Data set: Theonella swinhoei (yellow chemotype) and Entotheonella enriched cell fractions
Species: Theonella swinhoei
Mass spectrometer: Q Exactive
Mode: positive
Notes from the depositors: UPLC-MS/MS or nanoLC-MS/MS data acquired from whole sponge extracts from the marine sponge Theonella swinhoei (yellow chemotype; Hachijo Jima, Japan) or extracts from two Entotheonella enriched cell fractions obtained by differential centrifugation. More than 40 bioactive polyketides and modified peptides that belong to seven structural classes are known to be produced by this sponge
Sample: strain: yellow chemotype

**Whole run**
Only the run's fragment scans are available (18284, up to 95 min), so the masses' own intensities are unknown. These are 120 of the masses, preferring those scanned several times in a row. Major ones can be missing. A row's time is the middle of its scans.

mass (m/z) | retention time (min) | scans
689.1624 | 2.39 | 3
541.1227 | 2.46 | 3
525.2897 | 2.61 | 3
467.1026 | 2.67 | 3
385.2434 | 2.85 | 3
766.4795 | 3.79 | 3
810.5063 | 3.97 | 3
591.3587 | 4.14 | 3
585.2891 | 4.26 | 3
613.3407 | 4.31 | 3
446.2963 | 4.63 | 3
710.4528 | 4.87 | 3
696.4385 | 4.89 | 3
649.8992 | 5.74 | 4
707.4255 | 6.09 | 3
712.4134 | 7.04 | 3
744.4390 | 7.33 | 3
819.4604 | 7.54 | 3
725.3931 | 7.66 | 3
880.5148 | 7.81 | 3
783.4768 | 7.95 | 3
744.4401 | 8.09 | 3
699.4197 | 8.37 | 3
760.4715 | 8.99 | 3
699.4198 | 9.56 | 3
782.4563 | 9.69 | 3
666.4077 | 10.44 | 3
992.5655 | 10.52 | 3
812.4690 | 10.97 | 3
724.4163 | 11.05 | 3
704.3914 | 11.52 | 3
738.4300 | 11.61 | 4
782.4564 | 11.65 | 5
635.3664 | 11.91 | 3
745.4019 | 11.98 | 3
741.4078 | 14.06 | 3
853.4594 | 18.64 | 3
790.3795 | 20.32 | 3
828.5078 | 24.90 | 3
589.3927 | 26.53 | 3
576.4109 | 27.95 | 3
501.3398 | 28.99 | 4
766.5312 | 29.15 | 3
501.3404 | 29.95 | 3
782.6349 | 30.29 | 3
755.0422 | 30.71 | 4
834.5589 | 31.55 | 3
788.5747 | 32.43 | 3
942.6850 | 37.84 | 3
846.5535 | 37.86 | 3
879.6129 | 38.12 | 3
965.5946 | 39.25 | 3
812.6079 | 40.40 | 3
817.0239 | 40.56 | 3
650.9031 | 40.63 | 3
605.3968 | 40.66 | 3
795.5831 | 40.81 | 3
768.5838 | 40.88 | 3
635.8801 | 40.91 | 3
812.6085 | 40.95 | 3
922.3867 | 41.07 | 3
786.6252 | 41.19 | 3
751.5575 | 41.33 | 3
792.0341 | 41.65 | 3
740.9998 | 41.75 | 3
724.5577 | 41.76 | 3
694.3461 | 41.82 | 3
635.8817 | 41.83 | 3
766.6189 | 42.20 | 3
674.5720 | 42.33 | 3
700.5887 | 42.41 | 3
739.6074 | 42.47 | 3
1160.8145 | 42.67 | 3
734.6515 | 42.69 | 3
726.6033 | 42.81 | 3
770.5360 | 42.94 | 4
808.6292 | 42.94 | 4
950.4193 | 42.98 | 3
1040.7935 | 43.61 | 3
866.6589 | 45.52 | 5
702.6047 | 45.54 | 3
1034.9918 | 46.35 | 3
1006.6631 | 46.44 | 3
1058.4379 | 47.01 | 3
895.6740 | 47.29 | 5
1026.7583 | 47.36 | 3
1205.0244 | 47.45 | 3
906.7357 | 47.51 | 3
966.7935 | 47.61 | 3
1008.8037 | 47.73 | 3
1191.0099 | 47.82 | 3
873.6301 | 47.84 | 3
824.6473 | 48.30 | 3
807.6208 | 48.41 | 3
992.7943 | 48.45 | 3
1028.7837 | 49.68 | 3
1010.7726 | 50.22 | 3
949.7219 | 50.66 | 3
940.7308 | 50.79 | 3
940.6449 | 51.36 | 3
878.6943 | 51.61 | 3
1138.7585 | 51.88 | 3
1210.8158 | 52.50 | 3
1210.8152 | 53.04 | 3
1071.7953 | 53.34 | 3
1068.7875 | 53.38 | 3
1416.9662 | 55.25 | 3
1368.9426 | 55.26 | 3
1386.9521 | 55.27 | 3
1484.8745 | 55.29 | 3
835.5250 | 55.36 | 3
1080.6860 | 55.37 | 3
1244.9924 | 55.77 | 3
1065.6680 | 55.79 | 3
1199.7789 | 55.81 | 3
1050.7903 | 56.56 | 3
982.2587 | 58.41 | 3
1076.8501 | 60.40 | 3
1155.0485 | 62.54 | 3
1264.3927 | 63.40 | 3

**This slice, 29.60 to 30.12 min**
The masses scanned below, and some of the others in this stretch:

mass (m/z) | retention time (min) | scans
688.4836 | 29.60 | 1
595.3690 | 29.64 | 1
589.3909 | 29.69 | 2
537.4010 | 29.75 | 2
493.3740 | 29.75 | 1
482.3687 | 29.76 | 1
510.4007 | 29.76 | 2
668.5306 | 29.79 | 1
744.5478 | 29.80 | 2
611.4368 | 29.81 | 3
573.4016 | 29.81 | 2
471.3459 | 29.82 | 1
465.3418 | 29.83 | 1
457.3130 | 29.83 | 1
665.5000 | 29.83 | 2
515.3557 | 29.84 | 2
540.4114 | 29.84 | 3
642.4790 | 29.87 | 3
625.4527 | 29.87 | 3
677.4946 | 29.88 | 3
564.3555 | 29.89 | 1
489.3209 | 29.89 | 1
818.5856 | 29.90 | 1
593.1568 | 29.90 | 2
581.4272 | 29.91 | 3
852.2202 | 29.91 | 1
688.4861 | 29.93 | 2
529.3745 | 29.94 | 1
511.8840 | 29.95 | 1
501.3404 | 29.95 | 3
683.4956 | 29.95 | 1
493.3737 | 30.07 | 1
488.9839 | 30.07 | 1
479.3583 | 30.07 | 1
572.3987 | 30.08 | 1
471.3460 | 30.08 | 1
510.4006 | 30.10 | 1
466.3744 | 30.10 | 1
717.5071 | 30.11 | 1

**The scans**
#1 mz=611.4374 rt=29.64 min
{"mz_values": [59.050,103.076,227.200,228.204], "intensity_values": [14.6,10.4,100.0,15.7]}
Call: Likely CCCCCCCCCCCC(=O)OCCOCCOCCOCCOCCOCCOCCOCCOCCOC or a close isomer (C31H62O11, [M+H]+).
Fragment ions:
227.200 C14H27O2+
103.076 C5H11O2+
59.050 C3H7O+

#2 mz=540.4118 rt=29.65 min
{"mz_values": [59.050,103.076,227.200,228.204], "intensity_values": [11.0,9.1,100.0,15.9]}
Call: [M+NH4]+ of C27H54O9; a weak lead is CCCCCCCCCCCC(=O)OCCOCCOCCOCCOCCOCCOCCOC or something close to it. Likely class: Fatty Acyls.
Structure candidates for C27H54O9 [M+NH4]+, most likely first:
0.41 CCCCCCCCCCCC(=O)OCCOCCOCCOCCOCCOCCOCCOC
0.59 other
Fragment ions:
227.200 C14H27O2+
103.076 C5H11O2+
59.050 C3H7O+

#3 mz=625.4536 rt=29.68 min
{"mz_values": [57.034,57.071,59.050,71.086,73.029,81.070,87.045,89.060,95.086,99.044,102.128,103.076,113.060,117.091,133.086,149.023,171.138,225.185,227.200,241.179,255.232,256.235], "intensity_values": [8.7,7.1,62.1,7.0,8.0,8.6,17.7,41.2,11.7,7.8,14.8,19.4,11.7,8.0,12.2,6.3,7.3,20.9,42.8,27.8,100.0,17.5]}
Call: Ion formula probably C32H65O11+. This ion alone may not settle the call.
Fragment ions:
255.232 C16H31O2+
241.179 C14H25O3+
227.200 C14H27O2+
225.185 C14H25O2+
171.138 C10H19O2+
117.091 C6H13O2+
113.060 C6H9O2+
103.076 C5H11O2+
99.044 C5H7O2+
95.086 C7H11+
89.060 C4H9O2+
87.045 C4H7O2+
81.070 C6H9+
73.029 C3H5O2+
71.086 C5H11+
59.050 C3H7O+
57.071 C4H9+
57.034 C3H5O+

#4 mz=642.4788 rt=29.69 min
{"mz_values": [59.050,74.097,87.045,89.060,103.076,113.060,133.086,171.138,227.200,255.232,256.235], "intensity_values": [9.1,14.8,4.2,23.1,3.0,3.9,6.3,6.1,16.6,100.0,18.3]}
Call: Ion C32H68NO11+, likely [M+NH4]+ of C32H64O11; structure open.
Structure candidates for C32H64O11 [M+NH4]+, most likely first:
0.52 CCCCCCCCCCCCCC(=O)OCCOCCOCCOCCOCCOCCOCCOCCOCCO
0.48 other
Fragment ions:
255.232 C16H31O2+
227.200 C14H27O2+
171.138 C10H19O2+
89.060 C4H9O2+
87.045 C4H7O2+
59.050 C3H7O+

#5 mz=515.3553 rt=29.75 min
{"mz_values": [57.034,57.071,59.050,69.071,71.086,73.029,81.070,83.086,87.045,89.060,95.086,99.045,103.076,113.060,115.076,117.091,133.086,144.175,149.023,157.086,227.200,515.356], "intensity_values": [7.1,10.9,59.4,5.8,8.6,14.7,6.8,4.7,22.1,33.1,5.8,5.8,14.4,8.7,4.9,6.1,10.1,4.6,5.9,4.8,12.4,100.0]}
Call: Small ions: 144.175 C9H22N+, 89.060 C4H9O2+, 87.045 C4H7O2+, 83.086 C6H11+, 81.070 C6H9+, 73.029 C3H5O2+, 71.086 C5H11+, 69.071 C5H9+, 59.050 C3H7O+, 57.071 C4H9+, 57.034 C3H5O+. Candidate ion formulas, none certain: C28H51O8+ 0.32.

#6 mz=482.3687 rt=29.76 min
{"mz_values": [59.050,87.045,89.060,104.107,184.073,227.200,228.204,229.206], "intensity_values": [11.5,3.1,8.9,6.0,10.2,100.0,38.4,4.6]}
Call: [M+NH4]+ of C24H48O8; a weak lead is CCCCCCCCCCCC(=O)OCCOCCOCCOCCOCCOCCO or something close to it.
Fragment ions:
227.200 C14H27O2+
89.060 C4H9O2+
59.050 C3H7O+

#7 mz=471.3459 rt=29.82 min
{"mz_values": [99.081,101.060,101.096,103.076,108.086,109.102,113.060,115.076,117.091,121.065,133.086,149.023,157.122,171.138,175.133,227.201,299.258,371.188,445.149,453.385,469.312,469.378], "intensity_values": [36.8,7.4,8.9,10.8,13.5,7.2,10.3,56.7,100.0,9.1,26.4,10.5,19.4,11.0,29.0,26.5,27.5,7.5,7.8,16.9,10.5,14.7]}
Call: Ion formula C30H47O4+; adduct and structure open.
Fragment ions:
299.258 C18H35O3+
227.201 C14H27O2+
175.133 C9H19O3+
171.138 C10H19O2+
157.122 C9H17O2+
121.065 C8H9O+
117.091 C6H13O2+
115.076 C6H11O2+
113.060 C6H9O2+
109.102 C8H13+
103.076 C5H11O2+
101.096 C6H13O+
101.060 C5H9O2+
99.081 C6H11O+

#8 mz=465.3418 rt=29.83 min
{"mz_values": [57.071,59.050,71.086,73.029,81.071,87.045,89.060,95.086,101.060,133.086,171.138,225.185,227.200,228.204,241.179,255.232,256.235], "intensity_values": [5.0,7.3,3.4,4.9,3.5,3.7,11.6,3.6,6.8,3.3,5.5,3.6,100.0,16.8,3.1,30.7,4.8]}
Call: Elutes with scan 6, and the two masses fit one molecule, C24H48O8, as [M+NH4]+ there and [M+H]+ here. So this ion is probably C24H49O8+.
Fragment ions:
255.232 C16H31O2+
227.200 C14H27O2+
171.138 C10H19O2+
101.060 C5H9O2+
89.060 C4H9O2+
73.029 C3H5O2+
59.050 C3H7O+
57.071 C4H9+

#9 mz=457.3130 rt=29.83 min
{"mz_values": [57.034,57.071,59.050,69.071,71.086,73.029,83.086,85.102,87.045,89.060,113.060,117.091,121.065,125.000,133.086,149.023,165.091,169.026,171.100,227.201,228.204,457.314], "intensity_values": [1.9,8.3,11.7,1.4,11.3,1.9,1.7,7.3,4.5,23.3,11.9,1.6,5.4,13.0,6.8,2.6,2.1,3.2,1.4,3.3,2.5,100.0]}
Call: Small ions: 89.060 C4H9O2+, 87.045 C4H7O2+, 85.102 C6H13+, 83.086 C6H11+, 73.029 C3H5O2+, 71.086 C5H11+, 69.071 C5H9+, 59.050 C3H7O+, 57.071 C4H9+, 57.034 C3H5O+.

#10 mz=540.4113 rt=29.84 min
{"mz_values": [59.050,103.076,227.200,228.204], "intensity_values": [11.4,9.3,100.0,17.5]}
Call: [M+NH4]+ of C27H54O9; a weak lead is CCCCCCCCCCCC(=O)OCCOCCOCCOCCOCCOCCOCCOC or something close to it. Likely class: Fatty Acyls.
Structure candidates for C27H54O9 [M+NH4]+, most likely first:
0.41 CCCCCCCCCCCC(=O)OCCOCCOCCOCCOCCOCCOCCOC
0.59 other
Fragment ions:
227.200 C14H27O2+
103.076 C5H11O2+
59.050 C3H7O+

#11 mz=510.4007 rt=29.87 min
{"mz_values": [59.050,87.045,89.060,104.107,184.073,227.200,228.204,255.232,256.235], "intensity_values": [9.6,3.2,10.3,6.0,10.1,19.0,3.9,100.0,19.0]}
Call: [M+NH4]+ of C26H52O8; a weak lead is CCCCCCCCCCCCCC(=O)OCCOCCOCCOCCOCCOCCO or something close to it.
Fragment ions:
255.232 C16H31O2+
227.200 C14H27O2+
89.060 C4H9O2+
59.050 C3H7O+

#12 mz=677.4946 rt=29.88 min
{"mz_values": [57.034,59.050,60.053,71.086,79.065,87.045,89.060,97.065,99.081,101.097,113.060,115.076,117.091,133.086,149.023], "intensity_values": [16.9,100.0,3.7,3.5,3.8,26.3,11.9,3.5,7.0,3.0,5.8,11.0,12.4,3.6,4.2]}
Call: Small ions: 89.060 C4H9O2+, 87.045 C4H7O2+, 59.050 C3H7O+, 57.034 C3H5O+.

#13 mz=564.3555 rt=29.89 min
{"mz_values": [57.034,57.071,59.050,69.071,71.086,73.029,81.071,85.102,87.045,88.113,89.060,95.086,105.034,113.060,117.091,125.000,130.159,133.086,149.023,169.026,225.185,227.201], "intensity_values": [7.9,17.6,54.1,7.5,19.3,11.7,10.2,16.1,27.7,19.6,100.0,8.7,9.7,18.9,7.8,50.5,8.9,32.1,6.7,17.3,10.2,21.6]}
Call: Ion C24H55NO11P+, likely [M+NH4]+ of C24H51O11P; structure open.
Structure candidates for C24H51O11P [M+NH4]+, most likely first:
0.17 CCCCCCCCCCOCCOCCOCCOCCOCCOCCOCCOP(=O)(O)O (in silico)
0.83 other
Fragment ions:
227.201 C14H27O2+
225.185 C14H25O2+
169.026 C4H10O5P+
125.000 C2H6O4P+
117.091 C6H13O2+
113.060 C6H9O2+
105.034 C7H5O+
95.086 C7H11+
89.060 C4H9O2+
87.045 C4H7O2+
85.102 C6H13+
81.071 C6H9+
73.029 C3H5O2+
71.086 C5H11+
69.071 C5H9+
59.050 C3H7O+
57.071 C4H9+
57.034 C3H5O+

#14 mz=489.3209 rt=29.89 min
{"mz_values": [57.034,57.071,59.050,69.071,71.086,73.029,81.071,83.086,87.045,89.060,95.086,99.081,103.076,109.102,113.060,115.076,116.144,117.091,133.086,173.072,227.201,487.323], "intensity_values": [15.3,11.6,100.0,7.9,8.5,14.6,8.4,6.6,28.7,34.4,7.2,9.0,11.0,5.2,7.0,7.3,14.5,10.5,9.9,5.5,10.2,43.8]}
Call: Ion formula probably C29H45O6+. The call may need more than this one scan.
Structure candidates for C29H44O6 [M+H]+, most likely first:
0.16 CC1(C)CCC2(C(=O)O)CCC3=C(CCC4C3(C)CCC3C4(C)CC(O)C(O)C3(C)C(=O)O)C2C1
0.84 other
Fragment ions:
227.201 C14H27O2+
117.091 C6H13O2+
115.076 C6H11O2+
113.060 C6H9O2+
109.102 C8H13+
103.076 C5H11O2+
99.081 C6H11O+
95.086 C7H11+
87.045 C4H7O2+
83.086 C6H11+
81.071 C6H9+
73.029 C3H5O2+
71.086 C5H11+
69.071 C5H9+
59.050 C3H7O+
57.071 C4H9+
57.034 C3H5O+

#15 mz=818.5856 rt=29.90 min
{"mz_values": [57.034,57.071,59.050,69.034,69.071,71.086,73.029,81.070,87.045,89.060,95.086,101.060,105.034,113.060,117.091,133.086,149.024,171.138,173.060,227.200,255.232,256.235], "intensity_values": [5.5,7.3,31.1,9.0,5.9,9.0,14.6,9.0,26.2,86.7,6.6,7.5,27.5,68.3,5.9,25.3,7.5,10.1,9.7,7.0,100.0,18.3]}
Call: Ion formula probably C40H84NO15+.
Structure candidates for C40H80O15 [M+NH4]+, most likely first:
0.28 CCCCCCCCCCCCCC(=O)OCCOCCOCCOCCOCCOCCOCCOCCOCCOCCOCCOCCOCCO
0.72 other
Fragment ions:
255.232 C16H31O2+
227.200 C14H27O2+
171.138 C10H19O2+
117.091 C6H13O2+
113.060 C6H9O2+
105.034 C7H5O+
101.060 C5H9O2+
95.086 C7H11+
89.060 C4H9O2+
87.045 C4H7O2+
81.070 C6H9+
73.029 C3H5O2+
71.086 C5H11+
69.071 C5H9+
69.034 C4H5O+
59.050 C3H7O+
57.071 C4H9+
57.034 C3H5O+

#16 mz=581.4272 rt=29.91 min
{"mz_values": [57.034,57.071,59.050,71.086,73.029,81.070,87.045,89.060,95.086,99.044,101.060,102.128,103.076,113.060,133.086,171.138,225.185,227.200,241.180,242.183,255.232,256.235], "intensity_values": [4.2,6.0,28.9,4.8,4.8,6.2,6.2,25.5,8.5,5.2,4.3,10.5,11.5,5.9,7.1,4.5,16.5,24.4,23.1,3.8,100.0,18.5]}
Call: Small ions: 102.128 C6H16N+, 89.060 C4H9O2+, 87.045 C4H7O2+, 59.050 C3H7O+, 57.071 C4H9+. Candidate ion formulas, none certain: C31H57N4O6+ 0.11; C29H62N2O7P+ 0.08.

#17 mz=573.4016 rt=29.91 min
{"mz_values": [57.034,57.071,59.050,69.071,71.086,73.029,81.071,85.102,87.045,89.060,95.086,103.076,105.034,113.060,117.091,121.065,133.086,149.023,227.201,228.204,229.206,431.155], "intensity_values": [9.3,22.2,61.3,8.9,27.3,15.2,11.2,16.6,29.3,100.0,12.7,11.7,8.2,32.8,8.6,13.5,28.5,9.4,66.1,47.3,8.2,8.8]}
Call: Small ions: 89.060 C4H9O2+, 87.045 C4H7O2+, 85.102 C6H13+, 81.071 C6H9+, 73.029 C3H5O2+, 71.086 C5H11+, 69.071 C5H9+, 59.050 C3H7O+, 57.071 C4H9+, 57.034 C3H5O+. Candidate ion formulas, none certain: C31H57O9+ 0.15.

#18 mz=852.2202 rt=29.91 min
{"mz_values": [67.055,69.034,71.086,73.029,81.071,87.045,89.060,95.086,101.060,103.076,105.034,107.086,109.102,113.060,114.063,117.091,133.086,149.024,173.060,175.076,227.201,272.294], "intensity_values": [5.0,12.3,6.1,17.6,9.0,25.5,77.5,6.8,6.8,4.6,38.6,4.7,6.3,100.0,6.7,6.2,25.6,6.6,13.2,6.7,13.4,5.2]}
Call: Small ions: 89.060 C4H9O2+, 87.045 C4H7O2+, 81.071 C6H9+, 73.029 C3H5O2+, 71.086 C5H11+.

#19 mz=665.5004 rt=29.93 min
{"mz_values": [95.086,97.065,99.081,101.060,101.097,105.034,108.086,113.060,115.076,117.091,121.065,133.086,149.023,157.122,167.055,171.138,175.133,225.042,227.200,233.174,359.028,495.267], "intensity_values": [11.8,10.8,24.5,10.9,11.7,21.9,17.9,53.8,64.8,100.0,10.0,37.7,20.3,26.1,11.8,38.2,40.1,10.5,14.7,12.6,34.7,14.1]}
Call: Candidate ion formulas, none certain: C39H69O8+ 0.30.

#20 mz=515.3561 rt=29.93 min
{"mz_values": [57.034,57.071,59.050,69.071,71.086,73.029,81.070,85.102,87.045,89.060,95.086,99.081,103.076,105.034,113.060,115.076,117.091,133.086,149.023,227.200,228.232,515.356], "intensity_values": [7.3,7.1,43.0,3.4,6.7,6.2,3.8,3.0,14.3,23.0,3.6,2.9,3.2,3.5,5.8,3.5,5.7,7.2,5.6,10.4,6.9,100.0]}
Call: Appears at about the same time as scan 11, and together they fit one molecule, C26H52O8, as [M+NH4]+ there and [M+Na]+ here. [M+Na]+ of C26H52O8; a weak lead is CCCCCCCCCCCCCC(=O)OCCOCCOCCOCCOCCOCCO or something close to it. This ion alone may not settle the call.
Fragment ions:
515.356 C26H52NaO8+ (precursor)
227.200 C14H27O2+
117.091 C6H13O2+
115.076 C6H11O2+
113.060 C6H9O2+
105.034 C7H5O+
103.076 C5H11O2+
99.081 C6H11O+
95.086 C7H11+
89.060 C4H9O2+
87.045 C4H7O2+
85.102 C6H13+
81.070 C6H9+
73.029 C3H5O2+
71.086 C5H11+
69.071 C5H9+
59.050 C3H7O+
57.071 C4H9+
57.034 C3H5O+

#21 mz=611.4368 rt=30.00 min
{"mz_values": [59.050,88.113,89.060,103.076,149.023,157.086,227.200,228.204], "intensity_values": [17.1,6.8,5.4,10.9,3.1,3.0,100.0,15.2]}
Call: Likely CCCCCCCCCCCC(=O)OCCOCCOCCOCCOCCOCCOCCOCCOCCOC or a close isomer (C31H62O11, [M+H]+).
Fragment ions:
227.200 C14H27O2+
103.076 C5H11O2+
89.060 C4H9O2+
59.050 C3H7O+

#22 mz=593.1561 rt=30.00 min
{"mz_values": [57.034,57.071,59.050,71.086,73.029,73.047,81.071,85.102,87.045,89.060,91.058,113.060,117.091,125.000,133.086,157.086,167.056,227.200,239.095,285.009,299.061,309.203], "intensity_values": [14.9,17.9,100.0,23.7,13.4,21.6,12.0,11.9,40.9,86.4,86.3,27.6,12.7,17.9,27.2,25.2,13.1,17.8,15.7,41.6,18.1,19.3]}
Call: Reads as siloxane background ion. A better scan would help confirm this.

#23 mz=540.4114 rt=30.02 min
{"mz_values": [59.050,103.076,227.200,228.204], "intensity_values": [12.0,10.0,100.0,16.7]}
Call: [M+NH4]+ of C27H54O9; a weak lead is CCCCCCCCCCCC(=O)OCCOCCOCCOCCOCCOCCOCCOC or something close to it. Likely class: Fatty Acyls.
Structure candidates for C27H54O9 [M+NH4]+, most likely first:
0.41 CCCCCCCCCCCC(=O)OCCOCCOCCOCCOCCOCCOCCOC
0.59 other
Fragment ions:
227.200 C14H27O2+
103.076 C5H11O2+
59.050 C3H7O+

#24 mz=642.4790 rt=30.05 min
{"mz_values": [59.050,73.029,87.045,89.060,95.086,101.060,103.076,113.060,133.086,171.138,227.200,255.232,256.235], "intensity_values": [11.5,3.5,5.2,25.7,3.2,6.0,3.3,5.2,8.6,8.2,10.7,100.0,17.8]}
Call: [M+NH4]+ of C32H64O11; a weak lead is CCCCCCCCCCCCCC(=O)OCCOCCOCCOCCOCCOCCOCCOCCOCCO or something close to it. Likely class: Fatty Acyls.
Fragment ions:
255.232 C16H31O2+
227.200 C14H27O2+
171.138 C10H19O2+
113.060 C6H9O2+
101.060 C5H9O2+
89.060 C4H9O2+
87.045 C4H7O2+
59.050 C3H7O+

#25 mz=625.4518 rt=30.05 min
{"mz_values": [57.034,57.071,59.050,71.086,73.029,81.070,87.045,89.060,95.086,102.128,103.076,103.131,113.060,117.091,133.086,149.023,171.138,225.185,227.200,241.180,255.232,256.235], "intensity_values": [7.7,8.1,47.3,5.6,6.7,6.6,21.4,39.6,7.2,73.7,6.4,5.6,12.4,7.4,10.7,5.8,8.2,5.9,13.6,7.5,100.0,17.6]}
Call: Ion formula C32H65O11+; adduct and structure open. This ion alone may not settle the call.
Fragment ions:
255.232 C16H31O2+
241.180 C14H25O3+
227.200 C14H27O2+
225.185 C14H25O2+
171.138 C10H19O2+
117.091 C6H13O2+
113.060 C6H9O2+
103.076 C5H11O2+
95.086 C7H11+
89.060 C4H9O2+
87.045 C4H7O2+
81.070 C6H9+
73.029 C3H5O2+
71.086 C5H11+
59.050 C3H7O+
57.071 C4H9+
57.034 C3H5O+

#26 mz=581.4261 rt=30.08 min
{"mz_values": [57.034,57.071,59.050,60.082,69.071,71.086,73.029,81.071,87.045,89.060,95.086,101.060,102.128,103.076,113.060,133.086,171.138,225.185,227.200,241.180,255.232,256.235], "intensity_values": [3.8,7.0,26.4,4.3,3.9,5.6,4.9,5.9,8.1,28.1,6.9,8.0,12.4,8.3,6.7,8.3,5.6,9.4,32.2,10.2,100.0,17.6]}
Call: Small ions: 102.128 C6H16N+, 89.060 C4H9O2+, 87.045 C4H7O2+, 81.071 C6H9+, 71.086 C5H11+, 59.050 C3H7O+, 57.071 C4H9+. Candidate ion formulas, none certain: C31H57N4O6+ 0.14.

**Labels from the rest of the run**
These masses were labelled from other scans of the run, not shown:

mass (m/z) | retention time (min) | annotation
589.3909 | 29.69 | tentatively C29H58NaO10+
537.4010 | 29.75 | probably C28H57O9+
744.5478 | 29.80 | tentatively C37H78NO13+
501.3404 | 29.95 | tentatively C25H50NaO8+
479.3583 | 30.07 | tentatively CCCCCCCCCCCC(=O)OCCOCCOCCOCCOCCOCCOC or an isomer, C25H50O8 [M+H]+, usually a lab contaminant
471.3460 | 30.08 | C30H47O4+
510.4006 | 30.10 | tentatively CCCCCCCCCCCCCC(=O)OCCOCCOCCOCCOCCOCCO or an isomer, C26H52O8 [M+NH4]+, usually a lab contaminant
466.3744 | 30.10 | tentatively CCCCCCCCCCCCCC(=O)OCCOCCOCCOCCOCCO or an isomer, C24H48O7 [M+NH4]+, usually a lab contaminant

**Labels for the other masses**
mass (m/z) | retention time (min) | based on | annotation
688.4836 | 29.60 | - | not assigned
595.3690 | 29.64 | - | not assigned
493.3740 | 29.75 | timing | probably [M+H]+ of the molecule that gives 510.4007 (tentatively CCCCCCCCCCCCCC(=O)OCCOCCOCCOCCOCCOCCO or an isomer), usually a lab contaminant
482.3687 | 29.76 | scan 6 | tentatively CCCCCCCCCCCC(=O)OCCOCCOCCOCCOCCOCCO or an isomer, C24H48O8 [M+NH4]+, usually a lab contaminant
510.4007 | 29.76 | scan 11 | tentatively CCCCCCCCCCCCCC(=O)OCCOCCOCCOCCOCCOCCO or an isomer, C26H52O8 [M+NH4]+, usually a lab contaminant
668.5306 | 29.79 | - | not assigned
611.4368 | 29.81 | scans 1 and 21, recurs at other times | likely CCCCCCCCCCCC(=O)OCCOCCOCCOCCOCCOCCOCCOCCOCCOC or an isomer, C31H62O11 [M+H]+, usually a lab contaminant (perhaps background, or a peak's tail)
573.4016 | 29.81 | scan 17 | not assigned
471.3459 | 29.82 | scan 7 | C30H47O4+
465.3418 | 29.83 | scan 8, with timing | probably [M+H]+ of the molecule that gives 482.3687 (tentatively CCCCCCCCCCCC(=O)OCCOCCOCCOCCOCCOCCO or an isomer), usually a lab contaminant
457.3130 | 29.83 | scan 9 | not assigned
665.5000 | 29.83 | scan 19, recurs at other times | not assigned (perhaps background, or a peak's tail)
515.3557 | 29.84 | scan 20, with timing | probably [M+Na]+ of the molecule that gives 510.4007 (tentatively CCCCCCCCCCCCCC(=O)OCCOCCOCCOCCOCCOCCO or an isomer), usually a lab contaminant
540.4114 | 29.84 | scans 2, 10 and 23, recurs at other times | tentatively CCCCCCCCCCCC(=O)OCCOCCOCCOCCOCCOCCOCCOC or an isomer, C27H54O9 [M+NH4]+, usually a lab contaminant (perhaps background, or a peak's tail)
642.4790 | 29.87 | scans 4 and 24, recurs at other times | tentatively CCCCCCCCCCCCCC(=O)OCCOCCOCCOCCOCCOCCOCCOCCOCCO or an isomer, C32H64O11 [M+NH4]+, usually a lab contaminant (perhaps background, or a peak's tail)
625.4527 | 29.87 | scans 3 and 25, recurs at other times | tentatively C32H65O11+ (perhaps background, or a peak's tail)
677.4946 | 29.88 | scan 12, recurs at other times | not assigned (perhaps background, or a peak's tail)
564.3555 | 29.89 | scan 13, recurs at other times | probably C24H51O11P [M+NH4]+ (perhaps background, or a peak's tail)
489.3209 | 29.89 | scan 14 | tentatively C29H45O6+
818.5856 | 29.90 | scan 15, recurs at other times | tentatively C40H84NO15+ (perhaps background, or a peak's tail)
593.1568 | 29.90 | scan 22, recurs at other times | probably a siloxane background ion (perhaps background, or a peak's tail)
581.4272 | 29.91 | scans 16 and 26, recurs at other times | not assigned (perhaps background, or a peak's tail)
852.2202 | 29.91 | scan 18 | not assigned
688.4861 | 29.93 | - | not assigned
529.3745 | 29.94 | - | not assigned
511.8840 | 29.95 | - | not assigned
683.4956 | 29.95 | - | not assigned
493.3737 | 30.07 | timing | probably [M+H]+ of the molecule that gives 510.4006 (tentatively CCCCCCCCCCCCCC(=O)OCCOCCOCCOCCOCCOCCO or an isomer), usually a lab contaminant
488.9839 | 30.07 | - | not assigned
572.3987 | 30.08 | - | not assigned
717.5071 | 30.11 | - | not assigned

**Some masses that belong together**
- At 29.76 min, 2 masses probably come from one molecule, tentatively CCCCCCCCCCCC(=O)OCCOCCOCCOCCOCCOCCO or an isomer (C24H48O8), usually a lab contaminant: 482.3687 [M+NH4]+ and 465.3418 [M+H]+.
- At 29.76 min, 3 masses probably come from one molecule, tentatively CCCCCCCCCCCCCC(=O)OCCOCCOCCOCCOCCOCCO or an isomer (C26H52O8), usually a lab contaminant: 510.4007 [M+NH4]+, 493.3740 [M+H]+ and 515.3557 [M+Na]+.
- At 30.10 min, 2 masses probably come from one molecule, tentatively CCCCCCCCCCCCCC(=O)OCCOCCOCCOCCOCCOCCO or an isomer (C26H52O8), usually a lab contaminant: 510.4006 [M+NH4]+ and 493.3737 [M+H]+.